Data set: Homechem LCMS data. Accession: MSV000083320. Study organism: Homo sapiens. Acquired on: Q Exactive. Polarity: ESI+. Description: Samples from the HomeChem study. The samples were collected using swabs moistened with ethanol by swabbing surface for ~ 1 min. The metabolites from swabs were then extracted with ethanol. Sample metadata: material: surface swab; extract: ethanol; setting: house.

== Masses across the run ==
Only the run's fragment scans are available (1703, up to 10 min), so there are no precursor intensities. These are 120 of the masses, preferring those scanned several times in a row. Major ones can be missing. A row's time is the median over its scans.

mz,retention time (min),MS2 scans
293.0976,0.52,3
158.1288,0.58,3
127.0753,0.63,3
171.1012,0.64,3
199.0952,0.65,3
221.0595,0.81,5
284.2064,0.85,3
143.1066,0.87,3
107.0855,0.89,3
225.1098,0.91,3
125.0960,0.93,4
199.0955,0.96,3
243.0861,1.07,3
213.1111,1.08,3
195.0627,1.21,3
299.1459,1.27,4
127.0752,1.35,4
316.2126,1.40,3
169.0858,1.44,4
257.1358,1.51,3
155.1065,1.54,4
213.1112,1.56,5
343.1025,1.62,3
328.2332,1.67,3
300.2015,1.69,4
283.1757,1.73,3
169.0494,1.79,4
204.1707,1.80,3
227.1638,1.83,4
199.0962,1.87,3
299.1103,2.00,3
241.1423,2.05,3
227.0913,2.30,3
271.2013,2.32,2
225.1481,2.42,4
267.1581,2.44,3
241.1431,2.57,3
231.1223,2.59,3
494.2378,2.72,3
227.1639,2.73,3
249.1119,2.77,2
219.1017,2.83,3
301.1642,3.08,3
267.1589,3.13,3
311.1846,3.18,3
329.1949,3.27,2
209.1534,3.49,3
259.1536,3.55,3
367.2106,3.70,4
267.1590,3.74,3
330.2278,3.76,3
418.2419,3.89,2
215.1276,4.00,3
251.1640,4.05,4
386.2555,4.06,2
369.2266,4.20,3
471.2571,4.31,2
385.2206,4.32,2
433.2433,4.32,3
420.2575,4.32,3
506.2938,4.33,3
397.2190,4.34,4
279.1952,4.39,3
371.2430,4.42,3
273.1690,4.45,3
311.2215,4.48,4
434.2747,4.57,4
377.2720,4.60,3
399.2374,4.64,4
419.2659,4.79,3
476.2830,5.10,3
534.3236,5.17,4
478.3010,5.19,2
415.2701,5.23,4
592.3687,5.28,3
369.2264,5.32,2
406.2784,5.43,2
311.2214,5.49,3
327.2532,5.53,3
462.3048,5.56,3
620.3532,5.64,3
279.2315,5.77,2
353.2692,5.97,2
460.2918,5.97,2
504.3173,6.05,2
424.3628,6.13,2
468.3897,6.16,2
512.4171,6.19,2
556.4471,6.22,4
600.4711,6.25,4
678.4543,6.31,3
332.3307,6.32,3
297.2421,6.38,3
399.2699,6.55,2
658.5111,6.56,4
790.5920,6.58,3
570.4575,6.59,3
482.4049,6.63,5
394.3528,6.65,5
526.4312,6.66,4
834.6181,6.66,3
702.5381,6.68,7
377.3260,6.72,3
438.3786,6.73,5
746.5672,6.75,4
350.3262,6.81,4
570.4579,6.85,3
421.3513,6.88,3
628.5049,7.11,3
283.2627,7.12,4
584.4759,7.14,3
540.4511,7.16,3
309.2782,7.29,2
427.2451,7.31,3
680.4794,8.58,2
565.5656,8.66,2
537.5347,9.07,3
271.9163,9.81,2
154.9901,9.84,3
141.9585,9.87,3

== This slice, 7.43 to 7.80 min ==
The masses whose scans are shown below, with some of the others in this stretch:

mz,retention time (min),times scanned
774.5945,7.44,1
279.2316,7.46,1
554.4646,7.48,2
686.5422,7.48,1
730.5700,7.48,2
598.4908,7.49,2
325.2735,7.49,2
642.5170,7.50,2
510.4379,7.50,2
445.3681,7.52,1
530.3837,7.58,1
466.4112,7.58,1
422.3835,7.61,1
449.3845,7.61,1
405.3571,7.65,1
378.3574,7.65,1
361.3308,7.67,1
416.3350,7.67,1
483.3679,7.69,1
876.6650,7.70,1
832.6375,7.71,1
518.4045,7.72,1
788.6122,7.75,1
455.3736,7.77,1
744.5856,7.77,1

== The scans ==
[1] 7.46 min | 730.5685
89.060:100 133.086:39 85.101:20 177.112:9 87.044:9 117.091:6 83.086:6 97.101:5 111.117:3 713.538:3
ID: Tentatively CCCCCCCCCCCCCCCOCCOCCOCCOCCOCCOCCOCCOCCOCCOCCOCCO or a related isomer (C37H76O12, [M+NH4]+). Class: Organooxygen compounds.
Structure candidates for C37H76O12 [M+NH4]+, most likely first: 0.41 CCCCCCCCCCCCCCCOCCOCCOCCOCCOCCOCCOCCOCCOCCOCCOCCO; 0.59 something else
Peak assignments: 83.086 C6H11+; 85.101 C6H13+; 87.044 C4H7O2+; 89.060 C4H9O2+; 97.101 C7H13+; 117.091 C6H13O2+; 133.086 C6H13O3+; 177.112 C8H17O4+

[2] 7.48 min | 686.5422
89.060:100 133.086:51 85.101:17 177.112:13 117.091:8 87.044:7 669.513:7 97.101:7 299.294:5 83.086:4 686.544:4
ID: Tentatively CCCCCCCCCCCCCCCOCCOCCOCCOCCOCCOCCOCCOCCOCCOCCO or a related isomer (C35H72O11, [M+NH4]+).
Peak assignments: 83.086 C6H11+; 85.101 C6H13+; 87.044 C4H7O2+; 89.060 C4H9O2+; 97.101 C7H13+; 117.091 C6H13O2+; 133.086 C6H13O3+; 177.112 C8H17O4+; 299.294 C19H39O2+; 669.513 C35H73O11+ (loss of NH3); 686.544 precursor

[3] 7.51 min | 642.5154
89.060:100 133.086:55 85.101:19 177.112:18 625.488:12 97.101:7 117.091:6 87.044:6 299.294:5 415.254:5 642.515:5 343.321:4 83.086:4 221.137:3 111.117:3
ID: Tentatively CCCCCCCCCCCCCCCOCCOCCOCCOCCOCCOCCOCCOCCOCCO or a related isomer (C33H68O10, [M+NH4]+).
Peak assignments: 85.101 C6H13+; 87.044 C4H7O2+; 89.060 C4H9O2+; 97.101 C7H13+; 117.091 C6H13O2+; 133.086 C6H13O3+; 177.112 C8H17O4+; 299.294 C19H39O2+; 343.321 C21H43O3+; 415.254 C18H39O10+; 625.488 C33H69O10+ (loss of NH3); 642.515 precursor

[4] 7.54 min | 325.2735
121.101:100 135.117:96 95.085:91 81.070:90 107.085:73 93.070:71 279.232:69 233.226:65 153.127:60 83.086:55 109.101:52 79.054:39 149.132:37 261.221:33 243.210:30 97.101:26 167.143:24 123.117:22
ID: Ion C20H37O3+, likely [M+H]+ of C20H36O3; structure open.
Peak assignments: 79.054 C6H7+; 81.070 C6H9+; 83.086 C6H11+; 93.070 C7H9+; 95.085 C7H11+; 97.101 C7H13+; 107.085 C8H11+; 109.101 C8H13+; 121.101 C9H13+; 123.117 C9H15+; 135.117 C10H15+ (loss of C10H22O3); 149.132 C11H17+ (loss of C9H20O3); 153.127 C10H17O+ (loss of C10H20O2); 167.143 C11H19O+ (loss of C9H18O2); 233.226 C17H29+ (loss of C3H8O3); 243.210 C18H27+; 261.221 C18H29O+; 279.232 C18H31O2+ (loss of C2H6O)

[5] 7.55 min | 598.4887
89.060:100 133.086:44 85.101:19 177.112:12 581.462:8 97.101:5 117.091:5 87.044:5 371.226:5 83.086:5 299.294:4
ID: Tentatively CCCCCCCCCCCCCCCOCCOCCOCCOCCOCCOCCOCCOCCO or a related isomer (C31H64O9, [M+NH4]+).
Peak assignments: 83.086 C6H11+; 85.101 C6H13+; 87.044 C4H7O2+; 97.101 C7H13+; 117.091 C6H13O2+; 371.226 C16H35O9+; 581.462 C31H65O9+ (loss of NH3)

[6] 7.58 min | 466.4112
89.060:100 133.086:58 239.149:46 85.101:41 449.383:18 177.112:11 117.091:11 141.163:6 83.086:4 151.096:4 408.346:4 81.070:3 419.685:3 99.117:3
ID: Tentatively CCCCCCCCCCCCCCCOCCOCCOCCOCCOCCO or a related isomer (C25H52O6, [M+NH4]+).
Peak assignments: 83.086 C6H11+; 85.101 C6H13+; 117.091 C6H13O2+; 141.163 C10H21+; 239.149 C10H23O6+; 449.383 C25H53O6+ (loss of NH3)

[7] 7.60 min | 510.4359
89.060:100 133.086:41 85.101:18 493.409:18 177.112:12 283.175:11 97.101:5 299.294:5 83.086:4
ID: Tentatively CCCCCCCCCCCCCCCOCCOCCOCCOCCOCCOCCO or a related isomer (C27H56O7, [M+NH4]+).
Peak assignments: 85.101 C6H13+; 97.101 C7H13+; 283.175 C12H27O7+; 493.409 C27H57O7+ (loss of NH3)

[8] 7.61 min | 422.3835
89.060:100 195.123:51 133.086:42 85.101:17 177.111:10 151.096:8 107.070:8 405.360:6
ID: Tentatively 2-[2-[2-(2-pentadecoxyethoxy)ethoxy]ethoxy]ethanol, CCCCCCCCCCCCCCCOCCOCCOCCOCCO or a related isomer (C23H48O5, [M+NH4]+).
Peak assignments: 85.101 C6H13+; 107.070 C4H11O3+; 151.096 C6H15O4+; 195.123 C8H19O5+

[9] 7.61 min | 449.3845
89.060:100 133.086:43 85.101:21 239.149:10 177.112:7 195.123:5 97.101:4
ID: Appears at about the same time as scan 6, and together they fit one molecule, C25H52O6, as [M+NH4]+ there and [M+H]+ here. Tentatively CCCCCCCCCCCCCCCOCCOCCOCCOCCOCCO or a related isomer (C25H52O6, [M+H]+).
Peak assignments: 85.101 C6H13+; 195.123 C8H19O5+; 239.149 C10H23O6+

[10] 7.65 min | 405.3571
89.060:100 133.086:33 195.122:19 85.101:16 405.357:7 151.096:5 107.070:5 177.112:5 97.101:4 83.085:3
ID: Appears at about the same time as scan 8, and the two masses fit one molecule, C23H48O5, as [M+NH4]+ there and [M+H]+ here. Tentatively 2-[2-[2-(2-pentadecoxyethoxy)ethoxy]ethoxy]ethanol, CCCCCCCCCCCCCCCOCCOCCOCCOCCO or a related isomer (C23H48O5, [M+H]+).
Peak assignments: 85.101 C6H13+; 97.101 C7H13+; 107.070 C4H11O3+; 151.096 C6H15O4+; 195.122 C8H19O5+; 405.357 precursor

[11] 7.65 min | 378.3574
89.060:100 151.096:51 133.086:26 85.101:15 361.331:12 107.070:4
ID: Tentatively 2-[2-(2-pentadecoxyethoxy)ethoxy]ethanol, CCCCCCCCCCCCCCCOCCOCCOCCO or a related isomer (C21H44O4, [M+NH4]+). Class: Organooxygen compounds.
Peak assignments: 85.101 C6H13+; 107.070 C4H11O3+; 151.096 C6H15O4+; 361.331 C21H45O4+ (loss of NH3)

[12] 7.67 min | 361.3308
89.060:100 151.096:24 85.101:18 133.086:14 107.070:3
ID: Appears at about the same time as scan 11, and the two masses fit one molecule, C21H44O4, as [M+NH4]+ there and [M+H]+ here. [M+H]+ of C21H44O4; probably 2-[2-(2-pentadecoxyethoxy)ethoxy]ethanol, CCCCCCCCCCCCCCCOCCOCCOCCO or a near isomer. Class: Organooxygen compounds.
Peak assignments: 85.101 C6H13+; 151.096 C6H15O4+

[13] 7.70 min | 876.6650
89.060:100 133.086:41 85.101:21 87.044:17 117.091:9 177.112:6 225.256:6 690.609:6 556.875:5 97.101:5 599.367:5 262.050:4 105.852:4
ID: Tentatively CCCCCCCCCCCCCCCCOCCOCCOCCOCCOCCOCCOCCOCCOCCOCCOCCOCCOCCOCCO or a related isomer (C44H90O15, [M+NH4]+).
Structure candidates for C44H90O15 [M+NH4]+, most likely first: 0.43 CCCCCCCCCCCCCCCCOCCOCCOCCOCCOCCOCCOCCOCCOCCOCCOCCOCCOCCOCCO; 0.57 something else
Peak assignments: 85.101 C6H13+; 87.044 C4H7O2+; 89.060 C4H9O2+; 97.101 C7H13+; 117.091 C6H13O2+; 133.086 C6H13O3+; 177.112 C8H17O4+

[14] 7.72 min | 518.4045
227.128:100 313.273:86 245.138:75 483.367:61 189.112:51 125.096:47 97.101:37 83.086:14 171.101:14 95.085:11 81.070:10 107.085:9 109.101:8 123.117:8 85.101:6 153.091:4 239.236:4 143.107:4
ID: Best ion formula, uncertain: C28H56NO7+.
Peak assignments: 81.070 C6H9+; 83.086 C6H11+; 85.101 C6H13+; 95.085 C7H11+; 97.101 C7H13+; 107.085 C8H11+; 109.101 C8H13+; 123.117 C9H15+; 153.091 C9H13O2+; 171.101 C9H15O3+; 189.112 C9H17O4+; 227.128 C12H19O4+; 245.138 C12H21O5+; 313.273 C19H37O3+; 483.367 C28H51O6+ (loss of H2O + NH3)

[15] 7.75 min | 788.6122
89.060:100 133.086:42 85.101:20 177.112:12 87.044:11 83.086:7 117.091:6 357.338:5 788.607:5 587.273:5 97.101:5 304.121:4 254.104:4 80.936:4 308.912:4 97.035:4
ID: Tentatively CCCCCCCCCCCCCCCCOCCOCCOCCOCCOCCOCCOCCOCCOCCOCCOCCOCCO or a related isomer (C40H82O13, [M+NH4]+).
Structure candidates for C40H82O13 [M+NH4]+, most likely first: 0.38 CCCCCCCCCCCCCCCCOCCOCCOCCOCCOCCOCCOCCOCCOCCOCCOCCOCCO; 0.05 CCCCCCCCC(CCCCCC)COCCOCCOCCOCCOCCOCCOCCOCCOCCOCCOCCOCCO; 0.04 CCCCCCCCCCCCC(CC)COCCOCCOCCOCCOCCOCCOCCOCCOCCOCCOCCOCCO; 0.53 something else
Peak assignments: 83.086 C6H11+; 85.101 C6H13+; 87.044 C4H7O2+; 89.060 C4H9O2+; 97.101 C7H13+; 117.091 C6H13O2+; 133.086 C6H13O3+; 177.112 C8H17O4+; 788.607 precursor

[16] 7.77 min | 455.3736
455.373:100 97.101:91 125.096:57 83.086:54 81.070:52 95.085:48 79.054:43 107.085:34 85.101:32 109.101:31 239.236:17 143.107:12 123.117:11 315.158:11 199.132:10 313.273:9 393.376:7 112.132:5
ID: Best ion formula, uncertain: C27H51O5+. This ion alone may not settle the call.
Peak assignments: 79.054 C6H7+; 81.070 C6H9+; 83.086 C6H11+; 85.101 C6H13+; 95.085 C7H11+; 97.101 C7H13+; 107.085 C8H11+; 109.101 C8H13+; 123.117 C9H15+; 143.107 C8H15O2+; 199.132 C11H19O3+; 239.236 C16H31O+; 313.273 C19H37O3+ (loss of C8H14O2); 455.373 precursor

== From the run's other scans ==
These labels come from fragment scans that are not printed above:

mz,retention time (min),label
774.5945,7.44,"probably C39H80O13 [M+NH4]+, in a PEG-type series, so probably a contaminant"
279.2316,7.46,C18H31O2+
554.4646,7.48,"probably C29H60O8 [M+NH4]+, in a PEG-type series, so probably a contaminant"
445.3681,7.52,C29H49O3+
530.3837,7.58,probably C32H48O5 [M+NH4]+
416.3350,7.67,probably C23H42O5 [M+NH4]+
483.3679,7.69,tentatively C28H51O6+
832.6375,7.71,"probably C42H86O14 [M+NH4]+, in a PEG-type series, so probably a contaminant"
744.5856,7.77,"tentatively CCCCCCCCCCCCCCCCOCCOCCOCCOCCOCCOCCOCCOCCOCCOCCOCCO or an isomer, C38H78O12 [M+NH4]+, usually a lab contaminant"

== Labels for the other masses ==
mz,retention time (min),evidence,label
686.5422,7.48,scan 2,"tentatively CCCCCCCCCCCCCCCOCCOCCOCCOCCOCCOCCOCCOCCOCCOCCO or an isomer, C35H72O11 [M+NH4]+, usually a lab contaminant"
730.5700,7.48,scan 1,"tentatively CCCCCCCCCCCCCCCOCCOCCOCCOCCOCCOCCOCCOCCOCCOCCOCCO or an isomer, C37H76O12 [M+NH4]+, usually a lab contaminant"
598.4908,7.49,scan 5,"tentatively CCCCCCCCCCCCCCCOCCOCCOCCOCCOCCOCCOCCOCCO or an isomer, C31H64O9 [M+NH4]+, usually a lab contaminant"
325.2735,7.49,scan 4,probably C20H36O3 [M+H]+
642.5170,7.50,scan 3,"tentatively CCCCCCCCCCCCCCCOCCOCCOCCOCCOCCOCCOCCOCCOCCO or an isomer, C33H68O10 [M+NH4]+, usually a lab contaminant"
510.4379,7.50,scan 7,"tentatively CCCCCCCCCCCCCCCOCCOCCOCCOCCOCCOCCO or an isomer, C27H56O7 [M+NH4]+, usually a lab contaminant"
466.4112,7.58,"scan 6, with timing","probably [M+NH4]+ of the molecule that gives 449.3845 (tentatively CCCCCCCCCCCCCCCOCCOCCOCCOCCOCCO or an isomer), usually a lab contaminant"
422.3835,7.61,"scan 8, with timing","probably [M+NH4]+ of the molecule that gives 405.3571 (C23H48O5), usually a lab contaminant"
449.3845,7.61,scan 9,"tentatively CCCCCCCCCCCCCCCOCCOCCOCCOCCOCCO or an isomer, C25H52O6 [M+H]+, usually a lab contaminant"
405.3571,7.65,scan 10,"tentatively 2-[2-[2-(2-pentadecoxyethoxy)ethoxy]ethoxy]ethanol or an isomer, C23H48O5 [M+H]+, usually a lab contaminant"
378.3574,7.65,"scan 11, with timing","probably [M+NH4]+ of the molecule that gives 361.3308 (likely 2-[2-(2-pentadecoxyethoxy)ethoxy]ethanol or an isomer), usually a lab contaminant"
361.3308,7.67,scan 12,"likely 2-[2-(2-pentadecoxyethoxy)ethoxy]ethanol or an isomer, C21H44O4 [M+H]+, usually a lab contaminant"
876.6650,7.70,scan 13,"tentatively CCCCCCCCCCCCCCCCOCCOCCOCCOCCOCCOCCOCCOCCOCCOCCOCCOCCOCCOCCO or an isomer, C44H90O15 [M+NH4]+, usually a lab contaminant"
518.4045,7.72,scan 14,tentatively C28H56NO7+
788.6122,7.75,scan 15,"tentatively CCCCCCCCCCCCCCCCOCCOCCOCCOCCOCCOCCOCCOCCOCCOCCOCCOCCO or an isomer, C40H82O13 [M+NH4]+, usually a lab contaminant"
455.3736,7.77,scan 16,tentatively C27H51O5+

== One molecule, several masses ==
- At 7.61 min, 2 masses probably come from one molecule, tentatively CCCCCCCCCCCCCCCOCCOCCOCCOCCOCCO or an isomer (C25H52O6), usually a lab contaminant: 449.3845 [M+H]+ and 466.4112 [M+NH4]+.
- At 7.65 min, 2 masses probably come from one molecule, tentatively 2-[2-[2-(2-pentadecoxyethoxy)ethoxy]ethoxy]ethanol or an isomer (C23H48O5), usually a lab contaminant: 405.3571 [M+H]+ and 422.3835 [M+NH4]+.
- At 7.67 min, 2 masses probably come from one molecule, likely 2-[2-(2-pentadecoxyethoxy)ethoxy]ethanol or an isomer (C21H44O4), usually a lab contaminant: 361.3308 [M+H]+ and 378.3574 [M+NH4]+.